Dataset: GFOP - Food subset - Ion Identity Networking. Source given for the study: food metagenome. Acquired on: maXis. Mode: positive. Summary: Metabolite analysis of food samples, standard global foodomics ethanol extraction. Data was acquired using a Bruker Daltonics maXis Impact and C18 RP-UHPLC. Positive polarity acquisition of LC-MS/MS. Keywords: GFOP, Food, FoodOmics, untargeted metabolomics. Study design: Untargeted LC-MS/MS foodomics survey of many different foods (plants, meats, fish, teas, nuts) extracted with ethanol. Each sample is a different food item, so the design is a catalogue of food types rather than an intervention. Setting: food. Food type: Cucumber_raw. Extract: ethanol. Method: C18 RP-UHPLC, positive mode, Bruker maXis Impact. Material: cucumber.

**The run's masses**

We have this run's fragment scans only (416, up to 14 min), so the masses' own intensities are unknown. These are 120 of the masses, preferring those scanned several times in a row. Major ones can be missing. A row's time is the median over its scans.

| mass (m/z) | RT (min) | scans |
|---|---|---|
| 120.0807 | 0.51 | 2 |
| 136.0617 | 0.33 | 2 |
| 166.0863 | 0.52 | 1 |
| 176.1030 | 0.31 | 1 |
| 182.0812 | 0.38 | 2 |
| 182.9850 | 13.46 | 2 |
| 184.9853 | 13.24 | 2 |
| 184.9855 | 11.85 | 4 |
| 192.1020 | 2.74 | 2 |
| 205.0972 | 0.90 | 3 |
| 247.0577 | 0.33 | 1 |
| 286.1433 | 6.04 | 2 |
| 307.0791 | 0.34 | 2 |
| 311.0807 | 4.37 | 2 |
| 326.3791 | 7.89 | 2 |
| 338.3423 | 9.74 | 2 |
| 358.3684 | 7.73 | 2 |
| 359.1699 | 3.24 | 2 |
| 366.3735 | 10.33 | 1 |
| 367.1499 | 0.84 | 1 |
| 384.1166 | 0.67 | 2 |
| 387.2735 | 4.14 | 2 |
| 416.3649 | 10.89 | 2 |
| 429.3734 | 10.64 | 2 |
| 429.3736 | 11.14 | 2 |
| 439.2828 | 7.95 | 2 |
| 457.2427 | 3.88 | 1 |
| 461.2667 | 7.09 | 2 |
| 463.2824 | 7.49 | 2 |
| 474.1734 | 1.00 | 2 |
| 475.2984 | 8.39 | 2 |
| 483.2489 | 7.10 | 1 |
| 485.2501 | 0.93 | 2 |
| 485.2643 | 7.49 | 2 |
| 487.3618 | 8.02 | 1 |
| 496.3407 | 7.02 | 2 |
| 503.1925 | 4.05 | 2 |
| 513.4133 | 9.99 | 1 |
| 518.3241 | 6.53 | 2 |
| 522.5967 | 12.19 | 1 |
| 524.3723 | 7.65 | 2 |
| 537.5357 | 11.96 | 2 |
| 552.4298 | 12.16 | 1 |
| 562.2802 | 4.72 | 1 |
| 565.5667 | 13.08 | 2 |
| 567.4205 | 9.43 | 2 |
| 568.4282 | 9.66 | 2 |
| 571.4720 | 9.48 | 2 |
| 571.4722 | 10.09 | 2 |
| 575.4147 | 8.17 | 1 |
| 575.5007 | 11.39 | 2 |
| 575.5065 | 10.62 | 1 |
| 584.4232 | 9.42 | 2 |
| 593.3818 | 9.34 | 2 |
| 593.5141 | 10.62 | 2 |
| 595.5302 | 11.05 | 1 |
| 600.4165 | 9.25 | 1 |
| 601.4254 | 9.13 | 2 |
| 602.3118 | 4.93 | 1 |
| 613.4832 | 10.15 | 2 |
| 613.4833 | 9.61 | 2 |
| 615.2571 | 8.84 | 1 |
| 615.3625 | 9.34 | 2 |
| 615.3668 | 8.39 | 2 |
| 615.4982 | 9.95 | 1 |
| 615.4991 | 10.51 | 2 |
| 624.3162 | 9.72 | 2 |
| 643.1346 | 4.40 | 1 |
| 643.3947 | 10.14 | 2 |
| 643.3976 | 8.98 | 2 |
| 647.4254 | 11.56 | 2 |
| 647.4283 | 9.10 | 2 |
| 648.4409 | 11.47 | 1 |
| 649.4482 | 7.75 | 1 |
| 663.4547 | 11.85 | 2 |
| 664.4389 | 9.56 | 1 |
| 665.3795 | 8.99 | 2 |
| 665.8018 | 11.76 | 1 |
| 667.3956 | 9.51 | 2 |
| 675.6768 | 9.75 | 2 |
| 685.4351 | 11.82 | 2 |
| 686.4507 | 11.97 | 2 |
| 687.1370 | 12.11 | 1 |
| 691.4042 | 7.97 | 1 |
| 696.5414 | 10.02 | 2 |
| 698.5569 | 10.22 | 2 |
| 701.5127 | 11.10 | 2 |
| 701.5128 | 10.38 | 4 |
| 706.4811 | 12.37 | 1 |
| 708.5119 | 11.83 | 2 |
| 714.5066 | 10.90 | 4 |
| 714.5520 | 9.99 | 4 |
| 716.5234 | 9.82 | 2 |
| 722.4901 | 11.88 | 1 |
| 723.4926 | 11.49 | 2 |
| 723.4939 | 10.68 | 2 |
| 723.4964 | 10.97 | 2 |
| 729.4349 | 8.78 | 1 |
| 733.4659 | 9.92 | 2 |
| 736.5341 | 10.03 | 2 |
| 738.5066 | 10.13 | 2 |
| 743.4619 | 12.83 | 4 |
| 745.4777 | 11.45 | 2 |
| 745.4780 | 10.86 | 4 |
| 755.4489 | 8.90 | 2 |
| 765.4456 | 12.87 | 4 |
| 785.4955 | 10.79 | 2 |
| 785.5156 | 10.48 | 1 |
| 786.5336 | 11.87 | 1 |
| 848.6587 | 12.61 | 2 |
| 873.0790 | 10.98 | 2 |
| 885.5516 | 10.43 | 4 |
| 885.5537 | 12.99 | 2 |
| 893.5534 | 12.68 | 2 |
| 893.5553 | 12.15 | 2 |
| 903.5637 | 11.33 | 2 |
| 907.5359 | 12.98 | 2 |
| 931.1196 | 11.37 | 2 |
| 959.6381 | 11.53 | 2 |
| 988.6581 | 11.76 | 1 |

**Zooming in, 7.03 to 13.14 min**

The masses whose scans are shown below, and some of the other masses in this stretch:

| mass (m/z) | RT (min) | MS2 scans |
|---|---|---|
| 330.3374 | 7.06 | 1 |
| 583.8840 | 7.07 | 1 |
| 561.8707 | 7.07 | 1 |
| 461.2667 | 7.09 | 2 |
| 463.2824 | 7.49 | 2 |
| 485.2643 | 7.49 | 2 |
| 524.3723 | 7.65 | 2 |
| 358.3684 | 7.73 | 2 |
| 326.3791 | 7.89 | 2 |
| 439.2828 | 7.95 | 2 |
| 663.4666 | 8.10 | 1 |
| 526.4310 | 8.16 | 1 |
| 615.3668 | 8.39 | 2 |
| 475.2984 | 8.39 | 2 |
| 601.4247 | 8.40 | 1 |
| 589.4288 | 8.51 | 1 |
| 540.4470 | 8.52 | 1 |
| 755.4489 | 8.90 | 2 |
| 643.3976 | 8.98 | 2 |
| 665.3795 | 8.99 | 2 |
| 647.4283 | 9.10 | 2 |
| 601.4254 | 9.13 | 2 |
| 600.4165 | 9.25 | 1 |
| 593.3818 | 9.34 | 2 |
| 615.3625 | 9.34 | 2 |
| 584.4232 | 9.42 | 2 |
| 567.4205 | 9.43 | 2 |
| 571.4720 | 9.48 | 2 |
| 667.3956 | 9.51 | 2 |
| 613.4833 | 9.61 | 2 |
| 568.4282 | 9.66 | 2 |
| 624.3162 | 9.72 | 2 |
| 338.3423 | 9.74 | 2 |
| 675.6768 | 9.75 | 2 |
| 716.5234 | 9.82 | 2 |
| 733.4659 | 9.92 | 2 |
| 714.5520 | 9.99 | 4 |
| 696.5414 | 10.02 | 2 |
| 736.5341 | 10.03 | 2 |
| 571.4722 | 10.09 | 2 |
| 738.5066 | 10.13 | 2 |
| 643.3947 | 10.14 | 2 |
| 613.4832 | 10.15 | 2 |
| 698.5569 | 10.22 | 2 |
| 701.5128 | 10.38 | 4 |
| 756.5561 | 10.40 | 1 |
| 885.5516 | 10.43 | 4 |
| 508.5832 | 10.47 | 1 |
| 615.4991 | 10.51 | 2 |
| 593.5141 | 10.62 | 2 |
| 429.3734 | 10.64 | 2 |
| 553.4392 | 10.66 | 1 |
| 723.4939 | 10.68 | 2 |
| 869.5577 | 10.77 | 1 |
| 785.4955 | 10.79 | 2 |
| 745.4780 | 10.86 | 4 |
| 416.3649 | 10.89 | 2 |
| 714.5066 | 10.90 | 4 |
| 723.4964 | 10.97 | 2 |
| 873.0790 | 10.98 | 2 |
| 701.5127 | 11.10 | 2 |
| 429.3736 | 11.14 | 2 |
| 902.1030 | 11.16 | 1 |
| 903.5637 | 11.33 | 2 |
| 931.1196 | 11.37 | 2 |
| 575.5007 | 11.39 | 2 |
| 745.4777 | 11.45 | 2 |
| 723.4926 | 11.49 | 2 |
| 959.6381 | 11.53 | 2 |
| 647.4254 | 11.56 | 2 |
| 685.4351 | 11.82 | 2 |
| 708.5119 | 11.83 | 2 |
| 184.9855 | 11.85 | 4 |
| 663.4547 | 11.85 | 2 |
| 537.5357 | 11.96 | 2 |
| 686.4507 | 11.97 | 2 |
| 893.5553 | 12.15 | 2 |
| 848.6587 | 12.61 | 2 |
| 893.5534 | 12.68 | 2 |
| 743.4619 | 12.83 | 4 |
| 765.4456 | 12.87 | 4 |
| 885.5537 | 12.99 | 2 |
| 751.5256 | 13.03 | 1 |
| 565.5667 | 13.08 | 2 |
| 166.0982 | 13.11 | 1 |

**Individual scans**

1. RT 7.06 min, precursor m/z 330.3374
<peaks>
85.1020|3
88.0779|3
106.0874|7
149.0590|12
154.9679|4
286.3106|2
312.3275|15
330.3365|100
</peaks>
Composition C20H44NO2+; not identified further.

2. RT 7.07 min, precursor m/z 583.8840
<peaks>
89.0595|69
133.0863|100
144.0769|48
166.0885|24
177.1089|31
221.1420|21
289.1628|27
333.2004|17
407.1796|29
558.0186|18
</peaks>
By mass alone: 133.0863 C6H13O3+, 89.0595 C4H9O2+. Often a marker: 133.0863 (polyethylene glycol unit), 89.0595 (polyethylene glycol unit); isomers are possible.

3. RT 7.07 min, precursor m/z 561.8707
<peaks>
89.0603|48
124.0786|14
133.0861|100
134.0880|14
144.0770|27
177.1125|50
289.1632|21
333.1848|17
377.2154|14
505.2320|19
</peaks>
By mass alone: 133.0861 C6H13O3+, 89.0603 C4H9O2+. Often a marker: 133.0861 (polyethylene glycol unit), 89.0603 (polyethylene glycol unit); isomers are possible.

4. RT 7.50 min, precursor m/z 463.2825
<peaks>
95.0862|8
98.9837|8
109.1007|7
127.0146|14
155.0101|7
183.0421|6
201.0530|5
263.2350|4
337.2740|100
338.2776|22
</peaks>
Tentatively CCCCCC=CCC=CCCCCCCCC(=O)OCC(O)COP(=O)(O)OCC or a related isomer (C23H43O7P, [M+H]+).
Fragment ions:
- 95.0862 C7H11+
- 98.9837 H4O4P+
- 109.1007 C8H13+
- 127.0146 C2H8O4P+
- 155.0101 C3H8O5P+
- 183.0421 C5H12O5P+
- 201.0530 C5H14O6P+
- 337.2740 C21H37O3+
Possible structures for C23H43O7P [M+H]+ (probability):
- 41% CCCCCC=CCC=CCCCCCCCC(=O)OCC(O)COP(=O)(O)OCC
- 5% CCCCCC=CCC=CCCCCCCCC(=O)OC(CO)COP(=O)(O)OCC (in silico)
- 54% not listed

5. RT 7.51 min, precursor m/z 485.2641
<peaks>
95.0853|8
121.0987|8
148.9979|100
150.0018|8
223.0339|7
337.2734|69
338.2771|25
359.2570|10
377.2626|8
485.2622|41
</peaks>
Comes out with scan 4, and the two masses fit one molecule, C23H43O7P, as [M+H]+ there and [M+Na]+ here. Tentatively CCCCCC=CCC=CCCCCCCCC(=O)OCC(O)COP(=O)(O)OCC or a related isomer (C23H43O7P, [M+Na]+).
Fragment ions:
- 95.0853 C7H11+
- 148.9979 C2H7NaO4P+
- 223.0339 C5H13NaO6P+
- 337.2734 C21H37O3+
- 359.2570 C21H36NaO3+
- 485.2622 precursor
Possible structures for C23H43O7P [M+Na]+ (probability):
- 35% CCCCCC=CCC=CCCCCCCCC(=O)OCC(O)COP(=O)(O)OCC
- 7% CCCCCC=CCC=CCCCCCCCC(=O)OCC(O)COP(=O)(OC)OC (in silico)
- 58% not listed

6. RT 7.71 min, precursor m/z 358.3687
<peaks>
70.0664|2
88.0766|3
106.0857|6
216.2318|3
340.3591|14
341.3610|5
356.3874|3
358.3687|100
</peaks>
Composition C22H48NO2+; not identified further. A better scan would help confirm this.

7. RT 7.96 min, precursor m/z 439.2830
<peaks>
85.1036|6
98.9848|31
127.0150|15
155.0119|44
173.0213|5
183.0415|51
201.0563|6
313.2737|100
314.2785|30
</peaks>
Tentatively CCCCCCCCCCCCCCCC(=O)OCC(O)COP(=O)(O)OCC or a related isomer (C21H43O7P, [M+H]+).
Fragment ions:
- 98.9848 H4O4P+
- 127.0150 C2H8O4P+
- 173.0213 C3H10O6P+
- 183.0415 C5H12O5P+
- 313.2737 C19H37O3+

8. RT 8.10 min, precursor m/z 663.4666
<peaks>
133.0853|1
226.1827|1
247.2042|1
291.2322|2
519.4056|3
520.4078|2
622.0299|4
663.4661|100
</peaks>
Ion C33H68NaO11+, likely [M+Na]+ of C33H68O11; structure open. This ion alone may not settle the call.
Fragment ions:
- 133.0853 C6H13O3+
- 291.2322 C19H31O2+
- 519.4056 C32H55O5+
- 663.4661 precursor

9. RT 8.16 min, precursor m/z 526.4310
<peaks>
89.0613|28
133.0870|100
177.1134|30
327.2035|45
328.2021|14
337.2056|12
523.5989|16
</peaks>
Composition C27H60NO8+; not identified further. A better scan would help confirm this.

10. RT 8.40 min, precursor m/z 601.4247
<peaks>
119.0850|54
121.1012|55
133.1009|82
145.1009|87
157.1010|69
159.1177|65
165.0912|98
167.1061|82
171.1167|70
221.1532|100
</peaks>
Ion formula probably C40H57O4+. A better scan would help confirm this.
Fragment ions:
- 119.0850 C9H11+
- 121.1012 C9H13+
- 133.1009 C10H13+
- 145.1009 C11H13+
- 157.1010 C12H13+
- 159.1177 C12H15+
- 165.0912 C10H13O2+
- 167.1061 C10H15O2+
- 171.1167 C13H15+
- 221.1532 C14H21O2+

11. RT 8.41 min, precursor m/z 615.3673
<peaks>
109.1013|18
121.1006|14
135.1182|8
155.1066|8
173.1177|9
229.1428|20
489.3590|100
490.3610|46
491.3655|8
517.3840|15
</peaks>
By mass alone: 173.1177 C9H17O3+, 155.1066 C9H15O2+, 121.1006 C9H13+, 109.1013 C8H13+.

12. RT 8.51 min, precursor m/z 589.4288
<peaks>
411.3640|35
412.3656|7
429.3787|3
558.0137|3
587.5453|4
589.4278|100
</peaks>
Composition C30H62NaO9+; not identified further. This ion alone may not settle the call.

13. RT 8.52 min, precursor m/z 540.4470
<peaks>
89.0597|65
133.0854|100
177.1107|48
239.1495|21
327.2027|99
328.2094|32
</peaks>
Tentatively CCCCCCCCCCCCCCOCCOCCOCCOCCOCCOCCOCCO or a related isomer (C28H58O8, [M+NH4]+). Class: Organooxygen compounds.
Fragment ions:
- 239.1495 C10H23O6+
- 327.2027 C14H31O8+

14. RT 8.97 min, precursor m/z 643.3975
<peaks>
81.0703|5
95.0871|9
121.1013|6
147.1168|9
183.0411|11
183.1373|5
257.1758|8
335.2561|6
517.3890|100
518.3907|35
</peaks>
By mass alone: 147.1168 C11H15+, 121.1013 C9H13+.

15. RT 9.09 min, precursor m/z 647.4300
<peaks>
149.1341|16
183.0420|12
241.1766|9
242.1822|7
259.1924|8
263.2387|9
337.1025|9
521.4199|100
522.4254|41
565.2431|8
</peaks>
Ion C34H64O9P+, likely [M+H]+ of C34H63O9P; structure open.
Fragment ions:
- 183.0420 C5H12O5P+
- 521.4199 C32H57O5+
Possible structures for C34H63O9P [M+H]+ (probability):
- 11% CCCCCC=CCC=CCCCCCCCC(=O)OC(COC(=O)CCCCCCCCCCO)COP(=O)(O)OCC (in silico)
- 5% CCCCCC=CCC=CCCCCCCCC(=O)OCC(COP(=O)(O)OCC)OC(=O)CCCCCCCCCCO (in silico)
- 84% not listed

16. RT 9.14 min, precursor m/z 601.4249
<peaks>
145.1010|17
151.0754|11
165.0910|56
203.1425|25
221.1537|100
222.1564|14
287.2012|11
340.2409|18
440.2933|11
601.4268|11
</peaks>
Ion formula probably C40H57O4+.
Fragment ions:
- 145.1010 C11H13+
- 151.0754 C9H11O2+
- 165.0910 C10H13O2+
- 203.1425 C14H19O+
- 221.1537 C14H21O2+
- 287.2012 C19H27O2+
- 340.2409 C23H32O2+•
- 440.2933 C28H40O4+•
- 601.4268 precursor

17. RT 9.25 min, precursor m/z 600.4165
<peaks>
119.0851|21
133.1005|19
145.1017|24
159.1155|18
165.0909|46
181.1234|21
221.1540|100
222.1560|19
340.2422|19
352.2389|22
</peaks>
By mass alone: 145.1017 C11H13+, 133.1005 C10H13+, 119.0851 C9H11+.

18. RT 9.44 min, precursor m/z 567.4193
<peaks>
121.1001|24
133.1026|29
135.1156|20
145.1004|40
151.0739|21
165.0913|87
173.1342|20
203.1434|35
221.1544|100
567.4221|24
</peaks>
Ion C40H55O2+, likely [M+H]+ of C40H54O2; structure open.
Fragment ions:
- 145.1004 C11H13+
- 165.0913 C10H13O2+
- 203.1434 C14H19O+
- 221.1544 C14H21O2+
- 567.4221 precursor
Possible structures for C40H54O2 [M+H]+ (probability):
- 7% Diatoxanthin, CC(C#CC1=C(C)CC(O)CC1(C)C)=CC=CC(C)=CC=CC=C(C)C=CC=C(C)C=CC1=C(C)CC(O)CC1(C)C
- 3% CC(C#CC1=C(C)CCCC1(C)C)=CC=CC(C)=CC=CC=C(C)C=CC=C(C)C=CC12OC(CC1(C)C)CC2(C)O (in silico)
- 90% not listed

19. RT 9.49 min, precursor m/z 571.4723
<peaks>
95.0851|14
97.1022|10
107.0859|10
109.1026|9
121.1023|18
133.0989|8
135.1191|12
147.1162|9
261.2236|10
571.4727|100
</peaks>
Ion formula probably C37H63O4+. A better scan would help confirm this.

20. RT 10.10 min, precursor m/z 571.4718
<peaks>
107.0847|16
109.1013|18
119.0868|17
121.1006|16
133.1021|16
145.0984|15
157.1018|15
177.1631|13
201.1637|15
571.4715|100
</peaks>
Ion formula probably C37H63O4+.
Fragment ions:
- 107.0847 C8H11+
- 109.1013 C8H13+
- 121.1006 C9H13+
- 133.1021 C10H13+
- 157.1018 C12H13+
- 177.1631 C13H21+
- 201.1637 C15H21+
- 571.4715 precursor

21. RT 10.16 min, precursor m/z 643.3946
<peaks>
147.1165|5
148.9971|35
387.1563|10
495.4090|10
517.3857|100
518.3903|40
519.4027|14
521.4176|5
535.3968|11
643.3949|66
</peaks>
Ion formula probably C32H61NaO9P+.
Fragment ions:
- 147.1165 C11H15+
- 148.9971 C2H7NaO4P+
- 517.3857 C30H54NaO5+
- 519.4027 C30H56NaO5+
- 521.4176 C30H58NaO5+
- 643.3949 precursor

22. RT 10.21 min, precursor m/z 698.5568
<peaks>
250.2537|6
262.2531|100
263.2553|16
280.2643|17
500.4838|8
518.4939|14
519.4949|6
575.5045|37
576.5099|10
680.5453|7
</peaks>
A weak lead: HexCer 34:2;O2, C40H75NO8, [M+H]+.
Fragment ions:
- 250.2537 C17H32N+
- 262.2531 C18H32N+
- 280.2643 C18H34NO+
- 500.4838 C34H62NO+
- 518.4939 C34H64NO2+
- 575.5045 C37H67O4+
- 680.5453 C40H74NO7+ (H2O lost)

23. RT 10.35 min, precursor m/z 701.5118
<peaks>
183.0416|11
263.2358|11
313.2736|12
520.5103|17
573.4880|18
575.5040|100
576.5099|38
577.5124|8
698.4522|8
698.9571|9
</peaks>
Tentatively 1-palmitoyl-2-linoleoyl-glycero-3-phosphoethanol, CCCCCC=CCC=CCCCCCCCC(=O)OC(COC(=O)CCCCCCCCCCCCCCC)COP(=O)(O)OCC or a related isomer (C39H73O8P, [M+H]+).
Fragment ions:
- 183.0416 C5H12O5P+
- 263.2358 C18H31O+
- 313.2736 C19H37O3+
- 573.4880 C37H65O4+
- 575.5040 C37H67O4+

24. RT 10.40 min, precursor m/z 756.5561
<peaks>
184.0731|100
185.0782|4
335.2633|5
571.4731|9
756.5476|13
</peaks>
Level 3: PC 34:3 | C42H78NO8P | [M+H]+.
Fragment ions:
- 184.0731 C5H15NO4P+
- 571.4731 C37H63O4+
- 756.5476 precursor

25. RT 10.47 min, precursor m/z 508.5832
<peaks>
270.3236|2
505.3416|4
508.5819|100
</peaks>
Ion formula probably C35H74N+. A better scan would help confirm this.

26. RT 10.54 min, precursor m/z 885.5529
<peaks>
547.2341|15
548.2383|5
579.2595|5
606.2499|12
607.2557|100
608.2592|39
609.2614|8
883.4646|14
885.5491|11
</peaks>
Ion C55H73N4O6+, likely [M+H]+ of C55H72N4O6; structure open.
Fragment ions:
- 547.2341 C33H31N4O4+
- 579.2595 C34H35N4O5+
- 606.2499 C35H34N4O6+•
- 607.2557 C35H35N4O6+
- 885.5491 precursor

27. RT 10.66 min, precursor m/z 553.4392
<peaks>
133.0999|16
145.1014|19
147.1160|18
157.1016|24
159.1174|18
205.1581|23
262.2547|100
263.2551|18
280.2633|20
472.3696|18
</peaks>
By mass alone: 159.1174 C12H15+, 157.1016 C12H13+, 147.1160 C11H15+, 145.1014 C11H13+.

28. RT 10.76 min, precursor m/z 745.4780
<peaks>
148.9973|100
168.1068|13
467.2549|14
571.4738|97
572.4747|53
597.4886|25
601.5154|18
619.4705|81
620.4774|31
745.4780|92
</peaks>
Ion formula probably C41H71NaO8P+.
Fragment ions:
- 148.9973 C2H7NaO4P+
- 571.4738 C37H63O4+
- 597.4886 C39H65O4+
- 745.4780 precursor

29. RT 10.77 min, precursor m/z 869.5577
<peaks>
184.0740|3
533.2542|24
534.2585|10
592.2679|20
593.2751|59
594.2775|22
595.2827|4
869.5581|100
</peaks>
Ion formula probably C47H82O12P+. This ion alone may not settle the call.

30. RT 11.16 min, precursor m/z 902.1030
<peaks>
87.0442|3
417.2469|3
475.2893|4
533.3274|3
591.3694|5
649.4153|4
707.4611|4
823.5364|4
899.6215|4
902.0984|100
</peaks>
By mass alone: 87.0442 C4H7O2+.

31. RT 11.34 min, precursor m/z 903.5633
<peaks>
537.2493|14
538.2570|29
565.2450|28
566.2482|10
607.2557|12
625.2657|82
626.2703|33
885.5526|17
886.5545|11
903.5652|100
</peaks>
Ion formula probably C55H75N4O7+. This spectrum alone may not be enough to confirm it.
Fragment ions:
- 537.2493 C32H33N4O4+
- 565.2450 C33H33N4O5+
- 607.2557 C35H35N4O6+
- 625.2657 C35H37N4O7+
- 885.5526 C55H73N4O6+ (H2O lost)
- 903.5652 precursor
Possible structures for C55H74N4O7 [M+H]+ (probability):
- 10% C=Cc1c(C)c2cc3nc(c4c5nc(cc6[nH]c(cc1[nH]2)c(C)c6CC)C(C)=C5C(=O)OC4(O)C(=O)OC)C(CCC(=O)OCC=C(C)CCCC(C)CCCC(C)CCCC(C)C)C3C
- 90% not listed

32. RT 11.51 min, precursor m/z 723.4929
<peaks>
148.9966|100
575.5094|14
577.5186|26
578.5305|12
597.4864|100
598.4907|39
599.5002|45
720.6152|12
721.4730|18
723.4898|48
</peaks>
Tentatively CCCCCC=CCC=CCCCCCCCC(=O)OCC(COP(=O)(O)OCC)OC(=O)CCCCCCCCCCCCCCC or a related isomer (C39H73O8P, [M+Na]+).
Fragment ions:
- 148.9966 C2H7NaO4P+
- 599.5002 C37H68NaO4+
- 723.4898 precursor

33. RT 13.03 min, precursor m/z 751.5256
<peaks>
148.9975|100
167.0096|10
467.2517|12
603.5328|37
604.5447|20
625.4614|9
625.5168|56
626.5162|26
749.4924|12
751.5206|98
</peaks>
Ion C41H77NaO8P+, likely [M+Na]+ of C41H77O8P; structure open. Class: Glycerophospholipids.
Fragment ions:
- 148.9975 C2H7NaO4P+
- 467.2517 C23H41NaO6P+
- 604.5447 C39H72O4+•
- 625.4614 C36H66O6P+
- 751.5206 precursor

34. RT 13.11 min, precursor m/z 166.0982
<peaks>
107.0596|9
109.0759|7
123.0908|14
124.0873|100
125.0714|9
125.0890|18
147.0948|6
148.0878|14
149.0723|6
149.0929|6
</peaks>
Ion C8H12N3O+, likely [M+H]+ of C8H11N3O; structure open.
Fragment ions:
- 107.0596 C6H7N2+ (C2H5NO lost)
- 109.0759 C6H9N2+ (C2H3NO lost)
- 123.0908 C7H11N2+ (HNCO lost)
- 124.0873 C6H10N3+ (C2H2O lost)
- 125.0714 C6H9N2O+ (C2H3N lost)
- 148.0878 C8H10N3+ (H2O lost)
Possible structures for C8H11N3O [M+H]+ (probability):
- 6% N-(2,4-diaminophenyl)acetamide, CC(=O)Nc1ccc(N)cc1N
- 5% CC(=O)Nc1ccc(C)c(N)n1 (in silico)
- 4% CC(=O)Nc1nc(N)ccc1C (in silico)
- 4% CC(=O)Nc1cc(C)cc(N)n1 (in silico)
- 81% not listed

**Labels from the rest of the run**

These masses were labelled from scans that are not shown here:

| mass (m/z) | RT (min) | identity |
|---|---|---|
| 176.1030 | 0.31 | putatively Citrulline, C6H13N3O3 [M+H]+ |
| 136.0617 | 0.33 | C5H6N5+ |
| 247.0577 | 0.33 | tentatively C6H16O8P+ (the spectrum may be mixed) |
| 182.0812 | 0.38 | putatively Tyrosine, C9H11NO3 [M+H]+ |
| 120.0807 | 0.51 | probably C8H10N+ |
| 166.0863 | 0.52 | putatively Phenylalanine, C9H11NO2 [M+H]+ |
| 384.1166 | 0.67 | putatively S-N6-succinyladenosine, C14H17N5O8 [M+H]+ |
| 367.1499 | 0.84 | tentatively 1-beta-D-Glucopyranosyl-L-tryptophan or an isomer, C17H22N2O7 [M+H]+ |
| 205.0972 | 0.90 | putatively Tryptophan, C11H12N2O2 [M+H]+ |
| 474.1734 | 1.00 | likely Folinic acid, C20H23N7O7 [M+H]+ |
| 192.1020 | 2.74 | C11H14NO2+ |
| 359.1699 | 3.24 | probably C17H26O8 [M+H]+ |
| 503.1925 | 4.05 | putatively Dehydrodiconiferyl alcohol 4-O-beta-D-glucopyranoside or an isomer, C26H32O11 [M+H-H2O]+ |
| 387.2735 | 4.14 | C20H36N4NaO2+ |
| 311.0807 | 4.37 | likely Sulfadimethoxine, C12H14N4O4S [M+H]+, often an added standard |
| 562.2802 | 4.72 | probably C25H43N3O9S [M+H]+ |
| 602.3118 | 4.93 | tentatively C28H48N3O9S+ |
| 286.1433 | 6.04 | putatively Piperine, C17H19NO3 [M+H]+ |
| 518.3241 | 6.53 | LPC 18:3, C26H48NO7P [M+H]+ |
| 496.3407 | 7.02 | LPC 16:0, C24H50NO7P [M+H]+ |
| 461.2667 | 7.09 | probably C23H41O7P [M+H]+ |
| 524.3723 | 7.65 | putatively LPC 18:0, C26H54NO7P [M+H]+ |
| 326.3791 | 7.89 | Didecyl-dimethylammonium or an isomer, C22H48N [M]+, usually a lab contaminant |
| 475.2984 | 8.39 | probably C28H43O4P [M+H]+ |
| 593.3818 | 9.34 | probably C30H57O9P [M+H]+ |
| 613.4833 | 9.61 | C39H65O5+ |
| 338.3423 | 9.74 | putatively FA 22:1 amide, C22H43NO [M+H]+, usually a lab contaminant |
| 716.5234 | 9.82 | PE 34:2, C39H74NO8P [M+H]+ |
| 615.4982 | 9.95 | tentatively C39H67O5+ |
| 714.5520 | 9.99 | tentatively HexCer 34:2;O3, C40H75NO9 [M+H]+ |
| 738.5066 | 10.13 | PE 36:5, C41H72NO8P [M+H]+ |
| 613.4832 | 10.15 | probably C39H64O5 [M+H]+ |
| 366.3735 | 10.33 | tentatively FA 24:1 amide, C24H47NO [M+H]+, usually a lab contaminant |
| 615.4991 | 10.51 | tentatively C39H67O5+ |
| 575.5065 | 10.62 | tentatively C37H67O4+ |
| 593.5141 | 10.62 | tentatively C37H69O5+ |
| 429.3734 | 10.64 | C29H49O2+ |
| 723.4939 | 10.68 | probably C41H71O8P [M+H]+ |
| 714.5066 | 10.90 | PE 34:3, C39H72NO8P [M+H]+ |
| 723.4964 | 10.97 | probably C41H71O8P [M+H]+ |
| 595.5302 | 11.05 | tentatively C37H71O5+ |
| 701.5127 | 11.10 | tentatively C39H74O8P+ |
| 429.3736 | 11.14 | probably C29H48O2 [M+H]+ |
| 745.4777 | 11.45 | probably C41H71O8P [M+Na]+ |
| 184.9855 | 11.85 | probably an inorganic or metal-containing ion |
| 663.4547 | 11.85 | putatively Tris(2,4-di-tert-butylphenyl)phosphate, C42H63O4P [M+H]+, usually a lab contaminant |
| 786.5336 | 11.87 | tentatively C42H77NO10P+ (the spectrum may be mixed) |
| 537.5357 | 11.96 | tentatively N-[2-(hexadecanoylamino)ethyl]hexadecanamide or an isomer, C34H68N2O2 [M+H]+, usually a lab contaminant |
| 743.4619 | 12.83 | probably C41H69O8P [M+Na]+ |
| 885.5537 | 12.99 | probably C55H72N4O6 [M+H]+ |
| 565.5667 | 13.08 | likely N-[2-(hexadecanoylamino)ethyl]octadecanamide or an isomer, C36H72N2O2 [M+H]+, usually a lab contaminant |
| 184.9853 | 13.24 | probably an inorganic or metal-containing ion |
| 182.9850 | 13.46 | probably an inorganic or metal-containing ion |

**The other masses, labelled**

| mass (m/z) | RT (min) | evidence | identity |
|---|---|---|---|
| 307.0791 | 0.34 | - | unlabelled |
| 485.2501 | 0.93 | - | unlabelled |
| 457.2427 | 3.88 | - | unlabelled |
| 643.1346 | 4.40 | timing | probably [2M+Na]+ of the molecule that gives 311.0807 (likely Sulfadimethoxine), often an added standard |
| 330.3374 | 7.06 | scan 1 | probably C20H44NO2+ |
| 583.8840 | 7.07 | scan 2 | unlabelled |
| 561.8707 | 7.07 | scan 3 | unlabelled |
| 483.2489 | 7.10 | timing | probably [M+Na]+ of the molecule that gives 461.2667 (C23H41O7P) |
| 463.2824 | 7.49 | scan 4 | tentatively CCCCCC=CCC=CCCCCCCCC(=O)OCC(O)COP(=O)(O)OCC or an isomer, C23H43O7P [M+H]+ |
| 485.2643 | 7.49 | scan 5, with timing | probably [M+Na]+ of the molecule that gives 463.2824 (tentatively CCCCCC=CCC=CCCCCCCCC(=O)OCC(O)COP(=O)(O)OCC or an isomer) |
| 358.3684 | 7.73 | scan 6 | probably C22H48NO2+ |
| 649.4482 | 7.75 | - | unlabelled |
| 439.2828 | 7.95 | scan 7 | tentatively CCCCCCCCCCCCCCCC(=O)OCC(O)COP(=O)(O)OCC or an isomer, C21H43O7P [M+H]+ |
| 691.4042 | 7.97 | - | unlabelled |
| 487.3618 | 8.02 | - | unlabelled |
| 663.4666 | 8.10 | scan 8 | probably C33H68O11 [M+Na]+ |
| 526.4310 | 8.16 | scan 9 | probably C27H60NO8+ |
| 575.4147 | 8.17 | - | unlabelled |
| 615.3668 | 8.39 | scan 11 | unlabelled |
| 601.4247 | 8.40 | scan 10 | tentatively C40H57O4+ |
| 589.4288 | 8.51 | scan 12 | probably C30H62NaO9+ |
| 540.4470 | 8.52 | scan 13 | tentatively CCCCCCCCCCCCCCOCCOCCOCCOCCOCCOCCOCCO or an isomer, C28H58O8 [M+NH4]+, usually a lab contaminant |
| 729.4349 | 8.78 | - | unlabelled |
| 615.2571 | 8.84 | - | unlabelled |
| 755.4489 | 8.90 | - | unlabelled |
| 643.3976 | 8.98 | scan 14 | unlabelled |
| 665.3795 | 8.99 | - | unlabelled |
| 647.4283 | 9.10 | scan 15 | probably C34H63O9P [M+H]+ |
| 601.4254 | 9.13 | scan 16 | tentatively C40H57O4+ |
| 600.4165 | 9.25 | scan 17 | unlabelled |
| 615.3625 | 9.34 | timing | probably [M+Na]+ of the molecule that gives 593.3818 (C30H57O9P) |
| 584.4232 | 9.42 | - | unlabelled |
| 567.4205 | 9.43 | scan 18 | probably C40H54O2 [M+H]+ |
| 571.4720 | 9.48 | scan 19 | tentatively C37H63O4+ |
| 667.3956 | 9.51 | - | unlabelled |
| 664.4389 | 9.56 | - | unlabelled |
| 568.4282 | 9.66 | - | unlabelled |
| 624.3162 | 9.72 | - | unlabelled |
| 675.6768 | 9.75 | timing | probably [2M+H]+ of the molecule that gives 338.3423 (putatively FA 22:1 amide), usually a lab contaminant |
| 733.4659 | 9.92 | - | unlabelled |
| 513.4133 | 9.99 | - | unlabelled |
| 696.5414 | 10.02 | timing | probably [M+H-H2O]+ of the molecule that gives 714.5520 (tentatively HexCer 34:2;O3) |
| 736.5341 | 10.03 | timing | probably [M+Na]+ of the molecule that gives 714.5520 (tentatively HexCer 34:2;O3) |
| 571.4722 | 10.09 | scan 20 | tentatively C37H63O4+ |
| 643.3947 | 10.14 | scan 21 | tentatively C32H61NaO9P+ |
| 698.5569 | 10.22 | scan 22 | tentatively HexCer 34:2;O2, C40H75NO8 [M+H]+ |
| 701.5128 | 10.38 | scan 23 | tentatively 1-palmitoyl-2-linoleoyl-glycero-3-phosphoethanol or an isomer, C39H73O8P [M+H]+ |
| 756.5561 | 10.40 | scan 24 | PC 34:3, C42H78NO8P [M+H]+ |
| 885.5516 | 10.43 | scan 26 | probably C55H72N4O6 [M+H]+ |
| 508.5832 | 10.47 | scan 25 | tentatively C35H74N+ |
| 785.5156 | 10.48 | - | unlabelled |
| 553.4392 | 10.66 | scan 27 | unlabelled |
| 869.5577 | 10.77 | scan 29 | tentatively C47H82O12P+ |
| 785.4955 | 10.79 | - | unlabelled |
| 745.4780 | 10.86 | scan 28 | tentatively C41H71NaO8P+ |
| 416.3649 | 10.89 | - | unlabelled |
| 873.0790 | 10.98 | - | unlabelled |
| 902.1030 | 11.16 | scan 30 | unlabelled |
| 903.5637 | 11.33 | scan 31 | tentatively C55H75N4O7+ |
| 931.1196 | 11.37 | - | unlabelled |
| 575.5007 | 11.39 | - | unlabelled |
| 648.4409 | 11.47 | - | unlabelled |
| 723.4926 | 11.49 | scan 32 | tentatively CCCCCC=CCC=CCCCCCCCC(=O)OCC(COP(=O)(O)OCC)OC(=O)CCCCCCCCCCCCCCC or an isomer, C39H73O8P [M+Na]+ |
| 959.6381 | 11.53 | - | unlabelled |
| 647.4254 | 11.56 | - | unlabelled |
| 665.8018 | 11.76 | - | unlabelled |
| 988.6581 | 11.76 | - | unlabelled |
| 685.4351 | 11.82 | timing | probably [M+Na]+ of the molecule that gives 663.4547 (putatively Tris(2,4-di-tert-butylphenyl)phosphate), usually a lab contaminant |
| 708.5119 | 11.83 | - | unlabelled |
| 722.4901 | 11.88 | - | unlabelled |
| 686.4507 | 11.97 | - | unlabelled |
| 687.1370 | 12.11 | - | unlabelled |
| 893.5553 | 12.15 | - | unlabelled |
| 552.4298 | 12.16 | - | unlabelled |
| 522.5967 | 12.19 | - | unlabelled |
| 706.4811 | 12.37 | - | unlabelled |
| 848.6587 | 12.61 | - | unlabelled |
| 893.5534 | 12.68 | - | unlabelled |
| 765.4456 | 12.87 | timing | probably [M+2Na-H]+ of the molecule that gives 743.4619 (C41H69O8P) |
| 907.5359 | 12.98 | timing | probably [M+Na]+ of the molecule that gives 885.5537 (C55H72N4O6) |
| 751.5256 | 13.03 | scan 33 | probably C41H77O8P [M+Na]+ |
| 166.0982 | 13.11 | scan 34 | probably C8H11N3O [M+H]+ |

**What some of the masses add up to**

- At 4.37 min, 2 masses probably come from one molecule, likely Sulfadimethoxine (C12H14N4O4S), often an added standard: 311.0807 [M+H]+ and 643.1346 [2M+Na]+.
- At 7.09 min, 2 masses probably come from one molecule, C23H41O7P: 461.2667 [M+H]+ and 483.2489 [M+Na]+.
- At 7.49 min, 2 masses probably come from one molecule, tentatively CCCCCC=CCC=CCCCCCCCC(=O)OCC(O)COP(=O)(O)OCC or an isomer (C23H43O7P): 463.2824 [M+H]+ and 485.2643 [M+Na]+.
- At 9.34 min, 2 masses probably come from one molecule, C30H57O9P: 593.3818 [M+H]+ and 615.3625 [M+Na]+.
- At 9.74 min, 2 masses probably come from one molecule, putatively FA 22:1 amide (C22H43NO), usually a lab contaminant: 338.3423 [M+H]+ and 675.6768 [2M+H]+.
- At 9.99 min, 3 masses probably come from one molecule, tentatively HexCer 34:2;O3 (C40H75NO9): 714.5520 [M+H]+, 736.5341 [M+Na]+ and 696.5414 [M+H-H2O]+.
- At 11.85 min, 2 masses probably come from one molecule, putatively Tris(2,4-di-tert-butylphenyl)phosphate (C42H63O4P), usually a lab contaminant: 663.4547 [M+H]+ and 685.4351 [M+Na]+.
- At 12.83 min, 2 masses probably come from one molecule, C41H69O8P: 743.4619 [M+Na]+ and 765.4456 [M+2Na-H]+.
- At 12.99 min, 2 masses probably come from one molecule, C55H72N4O6: 885.5537 [M+H]+ and 907.5359 [M+Na]+.